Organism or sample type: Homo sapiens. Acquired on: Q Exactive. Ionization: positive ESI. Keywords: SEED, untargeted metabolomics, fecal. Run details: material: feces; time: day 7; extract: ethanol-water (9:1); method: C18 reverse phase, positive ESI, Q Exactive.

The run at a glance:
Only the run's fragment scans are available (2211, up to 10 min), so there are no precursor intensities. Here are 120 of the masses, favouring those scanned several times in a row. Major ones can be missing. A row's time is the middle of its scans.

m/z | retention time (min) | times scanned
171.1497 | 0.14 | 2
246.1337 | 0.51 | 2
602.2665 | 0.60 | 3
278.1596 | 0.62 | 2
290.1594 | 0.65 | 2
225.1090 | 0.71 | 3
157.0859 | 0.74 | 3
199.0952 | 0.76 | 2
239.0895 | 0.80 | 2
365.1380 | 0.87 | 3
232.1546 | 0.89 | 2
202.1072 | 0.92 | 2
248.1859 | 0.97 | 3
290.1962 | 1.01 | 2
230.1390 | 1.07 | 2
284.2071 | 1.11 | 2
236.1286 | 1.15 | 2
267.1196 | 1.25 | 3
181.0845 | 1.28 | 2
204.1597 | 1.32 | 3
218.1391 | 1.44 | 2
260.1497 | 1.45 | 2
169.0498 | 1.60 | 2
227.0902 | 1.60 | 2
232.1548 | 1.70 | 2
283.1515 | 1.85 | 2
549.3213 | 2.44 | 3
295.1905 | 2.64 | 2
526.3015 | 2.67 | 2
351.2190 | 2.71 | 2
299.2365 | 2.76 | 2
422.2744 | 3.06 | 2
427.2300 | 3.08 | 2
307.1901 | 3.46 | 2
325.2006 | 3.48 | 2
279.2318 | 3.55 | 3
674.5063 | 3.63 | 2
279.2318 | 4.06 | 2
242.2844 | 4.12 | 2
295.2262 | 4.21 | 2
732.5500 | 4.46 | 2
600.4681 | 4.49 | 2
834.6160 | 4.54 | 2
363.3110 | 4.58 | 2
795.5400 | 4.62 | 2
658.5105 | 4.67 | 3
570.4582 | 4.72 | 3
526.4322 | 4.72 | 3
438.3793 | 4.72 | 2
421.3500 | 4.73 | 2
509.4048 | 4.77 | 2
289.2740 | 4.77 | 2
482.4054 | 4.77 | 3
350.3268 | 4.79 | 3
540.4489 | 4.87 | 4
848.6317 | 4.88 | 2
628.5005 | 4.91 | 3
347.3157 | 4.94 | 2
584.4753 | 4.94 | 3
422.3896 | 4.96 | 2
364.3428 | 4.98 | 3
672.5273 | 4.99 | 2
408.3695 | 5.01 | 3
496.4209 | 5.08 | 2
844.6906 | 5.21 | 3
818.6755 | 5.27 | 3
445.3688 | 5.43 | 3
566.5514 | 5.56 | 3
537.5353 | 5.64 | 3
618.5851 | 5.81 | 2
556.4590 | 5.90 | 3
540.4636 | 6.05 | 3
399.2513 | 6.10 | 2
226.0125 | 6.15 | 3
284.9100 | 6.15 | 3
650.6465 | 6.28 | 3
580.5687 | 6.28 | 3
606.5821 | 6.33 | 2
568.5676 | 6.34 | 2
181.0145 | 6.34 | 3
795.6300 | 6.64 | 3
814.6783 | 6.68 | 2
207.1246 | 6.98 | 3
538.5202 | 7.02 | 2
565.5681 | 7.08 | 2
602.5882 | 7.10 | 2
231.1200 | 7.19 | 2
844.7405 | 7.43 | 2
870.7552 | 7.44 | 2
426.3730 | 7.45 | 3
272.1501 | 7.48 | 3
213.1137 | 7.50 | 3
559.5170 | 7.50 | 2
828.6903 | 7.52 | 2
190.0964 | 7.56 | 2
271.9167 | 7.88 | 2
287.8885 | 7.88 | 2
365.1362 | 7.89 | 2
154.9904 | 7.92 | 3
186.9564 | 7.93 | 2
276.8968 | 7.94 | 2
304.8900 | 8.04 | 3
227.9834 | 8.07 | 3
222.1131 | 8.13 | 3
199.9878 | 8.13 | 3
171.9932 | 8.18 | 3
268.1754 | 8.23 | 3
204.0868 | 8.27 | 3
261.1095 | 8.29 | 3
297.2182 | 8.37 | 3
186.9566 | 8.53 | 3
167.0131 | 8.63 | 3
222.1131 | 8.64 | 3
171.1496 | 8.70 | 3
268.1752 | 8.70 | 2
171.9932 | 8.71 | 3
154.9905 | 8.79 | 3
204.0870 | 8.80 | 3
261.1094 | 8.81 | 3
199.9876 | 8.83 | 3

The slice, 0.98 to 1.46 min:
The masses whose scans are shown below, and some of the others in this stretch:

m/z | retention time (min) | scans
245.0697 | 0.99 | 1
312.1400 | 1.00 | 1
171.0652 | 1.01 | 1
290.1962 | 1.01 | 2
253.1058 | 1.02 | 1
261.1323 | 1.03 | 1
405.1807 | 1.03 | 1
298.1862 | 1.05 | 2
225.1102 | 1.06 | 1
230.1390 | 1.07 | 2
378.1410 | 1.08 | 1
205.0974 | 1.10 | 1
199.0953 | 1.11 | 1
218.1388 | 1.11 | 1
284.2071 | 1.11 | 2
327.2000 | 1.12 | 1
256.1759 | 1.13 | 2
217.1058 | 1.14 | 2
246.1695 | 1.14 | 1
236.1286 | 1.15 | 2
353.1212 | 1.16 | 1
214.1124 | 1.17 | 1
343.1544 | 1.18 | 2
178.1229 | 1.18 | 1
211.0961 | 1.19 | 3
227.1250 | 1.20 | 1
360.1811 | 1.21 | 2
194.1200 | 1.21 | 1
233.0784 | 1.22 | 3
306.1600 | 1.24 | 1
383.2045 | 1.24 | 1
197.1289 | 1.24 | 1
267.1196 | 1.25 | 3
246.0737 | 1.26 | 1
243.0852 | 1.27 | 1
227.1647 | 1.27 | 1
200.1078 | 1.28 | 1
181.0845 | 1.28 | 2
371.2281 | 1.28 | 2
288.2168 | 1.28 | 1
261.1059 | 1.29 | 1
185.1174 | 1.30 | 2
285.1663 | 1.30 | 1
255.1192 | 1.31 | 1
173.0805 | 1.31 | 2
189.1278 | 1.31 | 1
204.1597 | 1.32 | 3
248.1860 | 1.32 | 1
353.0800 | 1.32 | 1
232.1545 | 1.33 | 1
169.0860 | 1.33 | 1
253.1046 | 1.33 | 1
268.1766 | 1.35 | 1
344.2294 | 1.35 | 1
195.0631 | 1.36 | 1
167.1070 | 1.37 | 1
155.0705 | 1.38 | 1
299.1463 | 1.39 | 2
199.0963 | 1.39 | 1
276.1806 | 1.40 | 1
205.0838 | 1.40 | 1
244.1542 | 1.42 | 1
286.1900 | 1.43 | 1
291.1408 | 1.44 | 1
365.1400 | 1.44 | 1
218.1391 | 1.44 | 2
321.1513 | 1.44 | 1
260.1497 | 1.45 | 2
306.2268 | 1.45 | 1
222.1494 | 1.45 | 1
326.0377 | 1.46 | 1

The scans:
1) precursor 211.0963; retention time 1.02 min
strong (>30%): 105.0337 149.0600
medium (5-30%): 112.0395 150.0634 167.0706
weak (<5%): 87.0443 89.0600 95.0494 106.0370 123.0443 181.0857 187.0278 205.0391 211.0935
Tentatively 2-(2-Hydroxyethoxy)ethyl benzoate, O=C(OCCOCCO)c1ccccc1 or a related isomer (C11H14O4, [M+H]+).
Peak formulas, by exact mass:
- 105.0337 C7H5O+
- 149.0600 C9H9O2+ (C2H6O2 lost)
- 167.0706 C9H11O3+ (C2H4O lost)
Candidates for C11H14O4 [M+H]+, with the chance of each:
- 2-(2-Hydroxyethoxy)ethyl benzoate, O=C(OCCOCCO)c1ccccc1 (0.44)
- not listed (0.56)

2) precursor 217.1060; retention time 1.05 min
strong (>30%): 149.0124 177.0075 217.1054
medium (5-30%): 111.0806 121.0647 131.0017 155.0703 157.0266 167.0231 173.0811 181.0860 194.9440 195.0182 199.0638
Tentative composition C9H14N4NaO+. This scan alone may not settle the call. Some main peaks are unassigned, so the spectrum may be mixed.

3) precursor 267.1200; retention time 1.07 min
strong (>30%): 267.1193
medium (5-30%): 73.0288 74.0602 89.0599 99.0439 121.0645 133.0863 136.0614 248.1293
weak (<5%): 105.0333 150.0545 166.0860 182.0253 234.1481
Tentative composition C12H20NaO5+. This scan alone may not settle the call.
Peak formulas, by exact mass:
- 73.0288 C3H5O2+
- 89.0599 C4H9O2+
- 99.0439 C5H7O2+
- 105.0333 C7H5O+
- 121.0645 C8H9O+
- 133.0863 C6H13O3+
- 267.1193 precursor

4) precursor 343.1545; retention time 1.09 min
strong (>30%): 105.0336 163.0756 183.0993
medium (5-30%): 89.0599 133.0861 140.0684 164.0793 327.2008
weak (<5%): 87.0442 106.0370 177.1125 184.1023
Tentatively Di(propylene glycol) dibenzoate, CC(COCC(C)OC(=O)c1ccccc1)OC(=O)c1ccccc1 (C20H22O5, [M+H]+). Likely class: Benzene and substituted derivatives.
Peak formulas, by exact mass:
- 87.0442 C4H7O2+
- 105.0336 C7H5O+
- 163.0756 C10H11O2+
Candidates for C20H22O5 [M+H]+, with the chance of each:
- Di(propylene glycol) dibenzoate, CC(COCC(C)OC(=O)c1ccccc1)OC(=O)c1ccccc1 (0.58)
- 2-(2-benzoyloxypropoxy)propyl benzoate, CC(COC(=O)c1ccccc1)OCC(C)OC(=O)c1ccccc1 (0.11)
- 3-(3-benzoyloxypropoxy)propyl benzoate, O=C(OCCCOCCCOC(=O)c1ccccc1)c1ccccc1 (0.10)
- 2-(1-benzoyloxypropan-2-yloxy)propyl benzoate, CC(COC(=O)c1ccccc1)OC(C)COC(=O)c1ccccc1 (0.09)
- not listed (0.12)

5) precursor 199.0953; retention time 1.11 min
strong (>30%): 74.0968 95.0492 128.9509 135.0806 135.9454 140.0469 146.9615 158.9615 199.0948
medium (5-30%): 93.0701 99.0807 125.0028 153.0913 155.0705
Tentative composition C8H16NaO4+. This ion alone may not settle the call. Some main peaks are unassigned, so the spectrum may be mixed.

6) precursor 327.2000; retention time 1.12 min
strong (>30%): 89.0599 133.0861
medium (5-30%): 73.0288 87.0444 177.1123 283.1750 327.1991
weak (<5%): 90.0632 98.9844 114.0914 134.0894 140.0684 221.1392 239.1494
Tentatively heptaethylene glycol, OCCOCCOCCOCCOCCOCCOCCO (C14H30O8, [M+H]+).
Peak formulas, by exact mass:
- 73.0288 C3H5O2+
- 87.0444 C4H7O2+
- 89.0599 C4H9O2+
- 133.0861 C6H13O3+
- 177.1123 C8H17O4+
- 283.1750 C12H27O7+ (C2H4O lost)
- 327.1991 precursor
Candidates for C14H30O8 [M+H]+, with the chance of each:
- heptaethylene glycol, OCCOCCOCCOCCOCCOCCOCCO (0.59)
- not listed (0.41)

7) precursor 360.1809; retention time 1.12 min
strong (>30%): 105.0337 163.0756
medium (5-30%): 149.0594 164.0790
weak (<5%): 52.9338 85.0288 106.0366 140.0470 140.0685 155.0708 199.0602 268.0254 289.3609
Tentatively Di(propylene glycol) dibenzoate, CC(COCC(C)OC(=O)c1ccccc1)OC(=O)c1ccccc1 (C20H22O5, [M+NH4]+).
Peak formulas, by exact mass:
- 105.0337 C7H5O+
- 149.0594 C9H9O2+
- 163.0756 C10H11O2+
Candidates for C20H22O5 [M+NH4]+, with the chance of each:
- Di(propylene glycol) dibenzoate, CC(COCC(C)OC(=O)c1ccccc1)OC(=O)c1ccccc1 (0.62)
- 2-(2-benzoyloxypropoxy)propyl benzoate, CC(COC(=O)c1ccccc1)OCC(C)OC(=O)c1ccccc1 (0.14)
- 2-(1-benzoyloxypropan-2-yloxy)propyl benzoate, CC(COC(=O)c1ccccc1)OC(C)COC(=O)c1ccccc1 (0.06)
- 3-(3-benzoyloxypropoxy)propyl benzoate, O=C(OCCCOCCCOC(=O)c1ccccc1)c1ccccc1 (0.04)
- not listed (0.14)

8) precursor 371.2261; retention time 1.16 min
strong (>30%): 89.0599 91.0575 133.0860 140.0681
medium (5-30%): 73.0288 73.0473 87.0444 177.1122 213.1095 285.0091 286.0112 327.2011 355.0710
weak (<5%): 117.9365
Likely Octaethylene glycol, OCCOCCOCCOCCOCCOCCOCCOCCO (C16H34O9, [M+H]+). This scan alone may not settle the call.
Peak formulas, by exact mass:
- 73.0288 C3H5O2+
- 87.0444 C4H7O2+
- 89.0599 C4H9O2+
- 133.0860 C6H13O3+
- 177.1122 C8H17O4+
- 327.2011 C14H31O8+ (C2H4O lost)
Candidates for C16H34O9 [M+H]+, with the chance of each:
- Octaethylene glycol, OCCOCCOCCOCCOCCOCCOCCOCCO (0.79)
- not listed (0.21)

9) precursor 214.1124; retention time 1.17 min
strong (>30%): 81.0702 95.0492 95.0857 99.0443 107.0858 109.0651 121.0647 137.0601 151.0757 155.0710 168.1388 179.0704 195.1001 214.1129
Fragments with one fitting formula: 168.1388 C10H18NO+, 107.0858 C8H11+, 95.0857 C7H11+, 81.0702 C6H9+.

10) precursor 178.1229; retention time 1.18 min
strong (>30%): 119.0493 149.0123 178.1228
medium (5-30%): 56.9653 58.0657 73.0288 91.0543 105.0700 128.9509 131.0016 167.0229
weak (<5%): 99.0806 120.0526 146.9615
Tentatively trimethyl(phenacyl)azanium, C[N+](C)(C)CC(=O)c1ccccc1 or a related isomer (C11H16NO, [M]+).
Peak formulas, by exact mass:
- 58.0657 C3H8N+
- 91.0543 C7H7+ (C4H9NO lost)
- 99.0806 C6H11O+ (C5H5N lost)
- 105.0700 C8H9+ (C3H7NO lost)
- 119.0493 C8H7O+ (C3H9N lost)
- 178.1228 precursor
Candidates for C11H16NO [M]+, with the chance of each:
- trimethyl(phenacyl)azanium, C[N+](C)(C)CC(=O)c1ccccc1 (0.49)
- not listed (0.51)

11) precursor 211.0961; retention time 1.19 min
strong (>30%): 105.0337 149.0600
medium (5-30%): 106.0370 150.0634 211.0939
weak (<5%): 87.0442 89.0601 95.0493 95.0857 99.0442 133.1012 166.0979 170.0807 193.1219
Tentatively 2-(2-Hydroxyethoxy)ethyl benzoate, O=C(OCCOCCO)c1ccccc1 or a related isomer (C11H14O4, [M+H]+).
Peak formulas, by exact mass:
- 105.0337 C7H5O+
- 149.0600 C9H9O2+ (C2H6O2 lost)
Candidates for C11H14O4 [M+H]+, with the chance of each:
- 2-(2-Hydroxyethoxy)ethyl benzoate, O=C(OCCOCCO)c1ccccc1 (0.44)
- not listed (0.56)

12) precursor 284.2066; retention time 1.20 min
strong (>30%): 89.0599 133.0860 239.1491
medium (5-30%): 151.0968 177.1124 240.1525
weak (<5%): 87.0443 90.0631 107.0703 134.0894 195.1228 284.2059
Tentatively 3,6,9,12,15-Pentaoxaheptadecan-1-ol, CCOCCOCCOCCOCCOCCO (C12H26O6, [M+NH4]+). Likely class: Organooxygen compounds.
Peak formulas, by exact mass:
- 89.0599 C4H9O2+
- 133.0860 C6H13O3+
- 151.0968 C6H15O4+
- 239.1491 C10H23O6+ (C2H7N lost)
- 284.2059 precursor
Candidates for C12H26O6 [M+NH4]+, with the chance of each:
- 3,6,9,12,15-Pentaoxaheptadecan-1-ol, CCOCCOCCOCCOCCOCCO (0.55)
- not listed (0.45)

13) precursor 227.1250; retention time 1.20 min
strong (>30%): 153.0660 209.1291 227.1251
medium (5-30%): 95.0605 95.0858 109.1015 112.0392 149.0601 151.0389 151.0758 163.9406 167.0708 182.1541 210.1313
Tentative composition C10H20NaO4+. This spectrum alone may not be enough to confirm it.

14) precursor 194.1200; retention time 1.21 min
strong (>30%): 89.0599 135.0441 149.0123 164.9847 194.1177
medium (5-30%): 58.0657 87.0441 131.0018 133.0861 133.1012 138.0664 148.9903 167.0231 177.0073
Ion C11H16NO2+, likely [M+H]+ of C11H15NO2; structure open.

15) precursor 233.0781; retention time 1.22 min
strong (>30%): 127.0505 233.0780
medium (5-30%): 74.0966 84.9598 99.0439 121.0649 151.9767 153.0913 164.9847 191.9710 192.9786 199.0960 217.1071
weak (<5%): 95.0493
Tentative composition C11H14NaO4+. This scan alone may not settle the call.

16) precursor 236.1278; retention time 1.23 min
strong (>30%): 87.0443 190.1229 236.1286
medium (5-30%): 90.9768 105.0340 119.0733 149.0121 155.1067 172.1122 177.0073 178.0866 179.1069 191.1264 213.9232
Ion C13H18NO3+, likely [M+H]+ of C13H17NO3; structure open.
Peak formulas, by exact mass:
- 87.0443 C4H7O2+
- 105.0340 C7H5O+
- 119.0733 C8H9N+•
- 155.1067 C9H15O2+ (C4H3NO lost)
- 172.1122 C12H14N+ (CH2O2 + H2O lost)
- 178.0866 C10H12NO2+ (C3H6O lost)
- 179.1069 C11H15O2+ (C2H3NO lost)
- 190.1229 C12H16NO+ (CH2O2 lost)
- 236.1286 precursor

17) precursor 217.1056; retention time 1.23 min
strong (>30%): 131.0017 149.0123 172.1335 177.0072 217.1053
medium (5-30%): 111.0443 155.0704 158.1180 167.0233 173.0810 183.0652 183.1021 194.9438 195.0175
Tentative composition C9H14N4NaO+. This scan alone may not settle the call. Some main peaks are unassigned, so the spectrum may be mixed.

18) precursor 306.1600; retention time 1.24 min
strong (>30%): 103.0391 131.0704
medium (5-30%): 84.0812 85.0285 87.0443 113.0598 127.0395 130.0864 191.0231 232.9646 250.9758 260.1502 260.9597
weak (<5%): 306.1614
Fragments with one fitting formula: 127.0395 C6H7O3+, 103.0391 C4H7O3+, 87.0443 C4H7O2+, 85.0285 C4H5O2+, 84.0812 C5H10N+.

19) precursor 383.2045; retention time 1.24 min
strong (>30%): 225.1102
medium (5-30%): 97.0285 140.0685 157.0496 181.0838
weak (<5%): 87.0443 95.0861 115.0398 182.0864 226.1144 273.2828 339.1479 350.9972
Fragments with one fitting formula: 97.0285 C5H5O2+. Candidate ion formulas, none certain: C18H32NaO7+, score 0.50.

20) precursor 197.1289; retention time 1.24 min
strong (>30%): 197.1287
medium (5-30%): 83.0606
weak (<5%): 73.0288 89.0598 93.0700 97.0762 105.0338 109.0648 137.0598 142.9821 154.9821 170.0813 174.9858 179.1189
Ion C10H17N2O2+, likely [M+H]+ of C10H16N2O2; structure open.
Peak formulas, by exact mass:
- 73.0288 C3H5O2+
- 83.0606 C4H7N2+
- 93.0700 C7H9+
- 97.0762 C5H9N2+
- 105.0338 C7H5O+
- 109.0648 C7H9O+ (C3H8N2O lost)
- 137.0598 C8H9O2+ (C2H8N2 lost)
- 179.1189 C10H15N2O+ (H2O lost)
- 197.1287 precursor

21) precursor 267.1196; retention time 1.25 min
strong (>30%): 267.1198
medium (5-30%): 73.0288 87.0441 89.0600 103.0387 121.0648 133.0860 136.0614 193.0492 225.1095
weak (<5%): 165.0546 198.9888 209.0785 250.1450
Tentative composition C12H20NaO5+.
Peak formulas, by exact mass:
- 73.0288 C3H5O2+
- 87.0441 C4H7O2+
- 89.0600 C4H9O2+
- 103.0387 C4H7O3+
- 121.0648 C8H9O+
- 133.0860 C6H13O3+
- 165.0546 C9H9O3+
- 209.0785 C9H14NaO4+ (C3H6O lost)
- 225.1095 C10H18NaO4+ (C2H2O lost)
- 267.1198 precursor

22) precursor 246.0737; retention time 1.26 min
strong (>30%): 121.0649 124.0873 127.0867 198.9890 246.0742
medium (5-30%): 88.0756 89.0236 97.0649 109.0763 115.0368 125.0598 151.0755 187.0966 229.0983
Tentative composition C11H13NNaO4+. This scan alone may not settle the call.

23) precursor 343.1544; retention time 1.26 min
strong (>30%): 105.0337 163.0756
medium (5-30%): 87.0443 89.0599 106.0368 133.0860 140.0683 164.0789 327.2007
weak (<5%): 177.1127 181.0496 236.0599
Tentatively Di(propylene glycol) dibenzoate, CC(COCC(C)OC(=O)c1ccccc1)OC(=O)c1ccccc1 (C20H22O5, [M+H]+). Likely class: Benzene and substituted derivatives.
Peak formulas, by exact mass:
- 87.0443 C4H7O2+
- 105.0337 C7H5O+
- 163.0756 C10H11O2+
Candidates for C20H22O5 [M+H]+, with the chance of each:
- Di(propylene glycol) dibenzoate, CC(COCC(C)OC(=O)c1ccccc1)OC(=O)c1ccccc1 (0.59)
- 2-(2-benzoyloxypropoxy)propyl benzoate, CC(COC(=O)c1ccccc1)OCC(C)OC(=O)c1ccccc1 (0.11)
- 3-(3-benzoyloxypropoxy)propyl benzoate, O=C(OCCCOCCCOC(=O)c1ccccc1)c1ccccc1 (0.10)
- 2-(1-benzoyloxypropan-2-yloxy)propyl benzoate, CC(COC(=O)c1ccccc1)OC(C)COC(=O)c1ccccc1 (0.09)
- not listed (0.11)

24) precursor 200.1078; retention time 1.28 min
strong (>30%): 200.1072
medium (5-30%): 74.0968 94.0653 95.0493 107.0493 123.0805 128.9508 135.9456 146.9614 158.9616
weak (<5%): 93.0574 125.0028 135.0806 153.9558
Ion C13H14NO+, likely [M+H]+ of C13H13NO; structure open.

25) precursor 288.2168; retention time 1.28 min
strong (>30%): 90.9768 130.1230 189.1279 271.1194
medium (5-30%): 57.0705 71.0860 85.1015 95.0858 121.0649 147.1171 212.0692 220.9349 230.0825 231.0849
Ion formula C15H30NO4+; adduct and structure open.
Peak formulas, by exact mass:
- 57.0705 C4H9+
- 71.0860 C5H11+
- 85.1015 C6H13+
- 95.0858 C7H11+
- 121.0649 C8H9O+
- 130.1230 C7H16NO+
- 147.1171 C11H15+
- 189.1279 C13H17O+

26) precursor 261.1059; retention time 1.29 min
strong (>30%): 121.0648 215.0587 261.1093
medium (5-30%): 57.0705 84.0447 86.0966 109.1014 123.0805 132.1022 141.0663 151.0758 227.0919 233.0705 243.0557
Fragments with one fitting formula: 132.1022 C6H14NO2+, 109.1014 C8H13+, 84.0447 C4H6NO+, 57.0705 C4H9+.

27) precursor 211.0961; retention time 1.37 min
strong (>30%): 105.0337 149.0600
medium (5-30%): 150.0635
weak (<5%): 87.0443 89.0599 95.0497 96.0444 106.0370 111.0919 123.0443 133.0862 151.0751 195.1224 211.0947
Tentatively 2-(2-Hydroxyethoxy)ethyl benzoate, O=C(OCCOCCO)c1ccccc1 or a related isomer (C11H14O4, [M+H]+). Likely class: Benzene and substituted derivatives.
Peak formulas, by exact mass:
- 105.0337 C7H5O+
- 149.0600 C9H9O2+ (C2H6O2 lost)
- 211.0947 precursor
Candidates for C11H14O4 [M+H]+, with the chance of each:
- 2-(2-Hydroxyethoxy)ethyl benzoate, O=C(OCCOCCO)c1ccccc1 (0.44)
- not listed (0.56)

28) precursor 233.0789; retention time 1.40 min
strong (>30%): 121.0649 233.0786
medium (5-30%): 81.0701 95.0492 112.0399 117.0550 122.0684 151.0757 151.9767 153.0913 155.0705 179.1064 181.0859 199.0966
Tentative composition C11H14NaO4+. This scan alone may not settle the call.
Peak formulas, by exact mass:
- 81.0701 C6H9+
- 95.0492 C6H7O+
- 117.0550 C5H9O3+
- 121.0649 C8H9O+
- 151.0757 C9H11O2+ (C2H3NaO2 lost)
- 153.0913 C9H13O2+ (C2HNaO2 lost)
- 155.0705 C8H11O3+ (C3H3NaO lost)
- 181.0859 C10H13O3+ (CHNaO lost)
- 233.0786 precursor

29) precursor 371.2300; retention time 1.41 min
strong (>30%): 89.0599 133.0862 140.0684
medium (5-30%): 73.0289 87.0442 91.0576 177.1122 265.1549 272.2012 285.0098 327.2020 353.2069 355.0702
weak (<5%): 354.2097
Likely Octaethylene glycol, OCCOCCOCCOCCOCCOCCOCCOCCO or a close isomer (C16H34O9, [M+H]+).
Peak formulas, by exact mass:
- 73.0289 C3H5O2+
- 87.0442 C4H7O2+
- 89.0599 C4H9O2+
- 133.0862 C6H13O3+
- 177.1122 C8H17O4+
- 327.2020 C14H31O8+ (C2H4O lost)
Candidates for C16H34O9 [M+H]+, with the chance of each:
- Octaethylene glycol, OCCOCCOCCOCCOCCOCCOCCOCCO (0.50)
- not listed (0.50)

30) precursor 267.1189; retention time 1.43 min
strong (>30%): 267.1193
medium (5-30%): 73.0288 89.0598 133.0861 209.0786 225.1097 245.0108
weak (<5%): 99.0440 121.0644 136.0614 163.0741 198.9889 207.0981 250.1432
Tentative composition C12H20NaO5+. This scan alone may not settle the call.
Peak formulas, by exact mass:
- 73.0288 C3H5O2+
- 89.0598 C4H9O2+
- 99.0440 C5H7O2+
- 121.0644 C8H9O+
- 133.0861 C6H13O3+
- 163.0741 C8H12NaO2+
- 209.0786 C9H14NaO4+ (C3H6O lost)
- 225.1097 C10H18NaO4+ (C2H2O lost)
- 267.1193 precursor

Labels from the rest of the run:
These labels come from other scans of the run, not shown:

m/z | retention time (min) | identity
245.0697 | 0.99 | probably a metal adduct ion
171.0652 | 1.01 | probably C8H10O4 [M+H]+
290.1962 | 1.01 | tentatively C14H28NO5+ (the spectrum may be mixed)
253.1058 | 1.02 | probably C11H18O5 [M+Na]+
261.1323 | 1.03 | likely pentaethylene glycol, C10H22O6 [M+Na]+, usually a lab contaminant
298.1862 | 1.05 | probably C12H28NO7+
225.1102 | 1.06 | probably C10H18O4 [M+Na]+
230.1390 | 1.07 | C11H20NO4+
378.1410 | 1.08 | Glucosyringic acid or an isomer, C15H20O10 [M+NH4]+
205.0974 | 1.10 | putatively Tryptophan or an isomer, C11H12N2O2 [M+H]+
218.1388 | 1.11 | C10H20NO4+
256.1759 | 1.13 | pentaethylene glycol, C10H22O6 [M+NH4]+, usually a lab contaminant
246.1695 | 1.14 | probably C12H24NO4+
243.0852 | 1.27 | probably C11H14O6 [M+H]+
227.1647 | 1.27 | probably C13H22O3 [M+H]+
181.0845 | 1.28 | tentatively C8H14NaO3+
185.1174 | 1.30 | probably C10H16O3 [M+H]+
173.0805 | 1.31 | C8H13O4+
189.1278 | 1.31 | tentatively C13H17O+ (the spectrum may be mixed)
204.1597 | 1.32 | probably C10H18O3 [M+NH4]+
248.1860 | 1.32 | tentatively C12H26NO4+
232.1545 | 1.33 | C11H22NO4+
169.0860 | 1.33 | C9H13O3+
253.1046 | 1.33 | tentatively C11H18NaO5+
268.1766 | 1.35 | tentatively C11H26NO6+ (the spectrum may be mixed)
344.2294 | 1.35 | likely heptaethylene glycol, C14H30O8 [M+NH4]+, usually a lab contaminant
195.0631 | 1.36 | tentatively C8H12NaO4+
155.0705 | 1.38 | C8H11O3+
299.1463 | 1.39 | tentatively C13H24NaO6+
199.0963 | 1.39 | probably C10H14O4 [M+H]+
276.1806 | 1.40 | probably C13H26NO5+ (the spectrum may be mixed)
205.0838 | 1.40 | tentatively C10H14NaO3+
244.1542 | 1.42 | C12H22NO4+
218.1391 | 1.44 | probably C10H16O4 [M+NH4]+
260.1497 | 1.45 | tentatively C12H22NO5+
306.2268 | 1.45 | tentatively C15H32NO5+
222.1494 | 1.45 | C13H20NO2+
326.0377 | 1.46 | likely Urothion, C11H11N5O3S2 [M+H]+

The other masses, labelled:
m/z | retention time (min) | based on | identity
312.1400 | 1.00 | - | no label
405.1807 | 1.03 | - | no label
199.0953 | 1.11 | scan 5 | tentatively C8H16NaO4+ (the spectrum may be mixed)
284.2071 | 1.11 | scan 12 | tentatively 3,6,9,12,15-Pentaoxaheptadecan-1-ol, C12H26O6 [M+NH4]+, usually a lab contaminant
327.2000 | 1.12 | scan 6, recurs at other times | tentatively heptaethylene glycol, C14H30O8 [M+H]+, usually a lab contaminant (perhaps background, or a peak's tail)
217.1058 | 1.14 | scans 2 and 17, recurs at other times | tentatively C9H14N4NaO+ (the spectrum may be mixed) (perhaps background, or a peak's tail)
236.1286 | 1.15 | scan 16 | probably C13H17NO3 [M+H]+
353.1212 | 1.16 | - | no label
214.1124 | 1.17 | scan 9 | no label
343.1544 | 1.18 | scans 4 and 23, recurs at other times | tentatively Di(propylene glycol) dibenzoate, C20H22O5 [M+H]+, usually a lab contaminant (perhaps background, or a peak's tail)
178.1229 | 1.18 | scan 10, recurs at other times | tentatively trimethyl(phenacyl)azanium or an isomer, C11H16NO [M]+ (perhaps background, or a peak's tail)
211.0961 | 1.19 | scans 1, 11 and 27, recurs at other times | tentatively 2-(2-Hydroxyethoxy)ethyl benzoate or an isomer, C11H14O4 [M+H]+, usually a lab contaminant (perhaps background, or a peak's tail)
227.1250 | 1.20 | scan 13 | tentatively C10H20NaO4+
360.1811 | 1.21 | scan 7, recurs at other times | tentatively Di(propylene glycol) dibenzoate, C20H22O5 [M+NH4]+, usually a lab contaminant (perhaps background, or a peak's tail)
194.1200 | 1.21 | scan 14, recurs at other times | probably C11H15NO2 [M+H]+ (perhaps background, or a peak's tail)
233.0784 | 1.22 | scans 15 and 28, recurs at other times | tentatively C11H14NaO4+ (perhaps background, or a peak's tail)
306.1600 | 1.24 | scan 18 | no label
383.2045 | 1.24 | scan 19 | no label
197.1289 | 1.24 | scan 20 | probably C10H16N2O2 [M+H]+
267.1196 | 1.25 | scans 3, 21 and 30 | tentatively C12H20NaO5+
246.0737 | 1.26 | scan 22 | tentatively C11H13NNaO4+
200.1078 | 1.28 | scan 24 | probably C13H13NO [M+H]+
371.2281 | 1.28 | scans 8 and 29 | likely Octaethylene glycol, C16H34O9 [M+H]+, usually a lab contaminant
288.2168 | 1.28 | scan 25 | C15H30NO4+
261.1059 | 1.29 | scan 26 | no label
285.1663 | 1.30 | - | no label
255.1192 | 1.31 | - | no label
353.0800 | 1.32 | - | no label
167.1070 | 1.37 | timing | probably [M+H-H2O]+ of the molecule that gives 185.1174 (C10H16O3)
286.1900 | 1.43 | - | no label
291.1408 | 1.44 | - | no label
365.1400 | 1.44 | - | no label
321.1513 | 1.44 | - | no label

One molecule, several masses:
- At 1.30 min, 2 masses probably come from one molecule, C10H16O3: 185.1174 [M+H]+ and 167.1070 [M+H-H2O]+.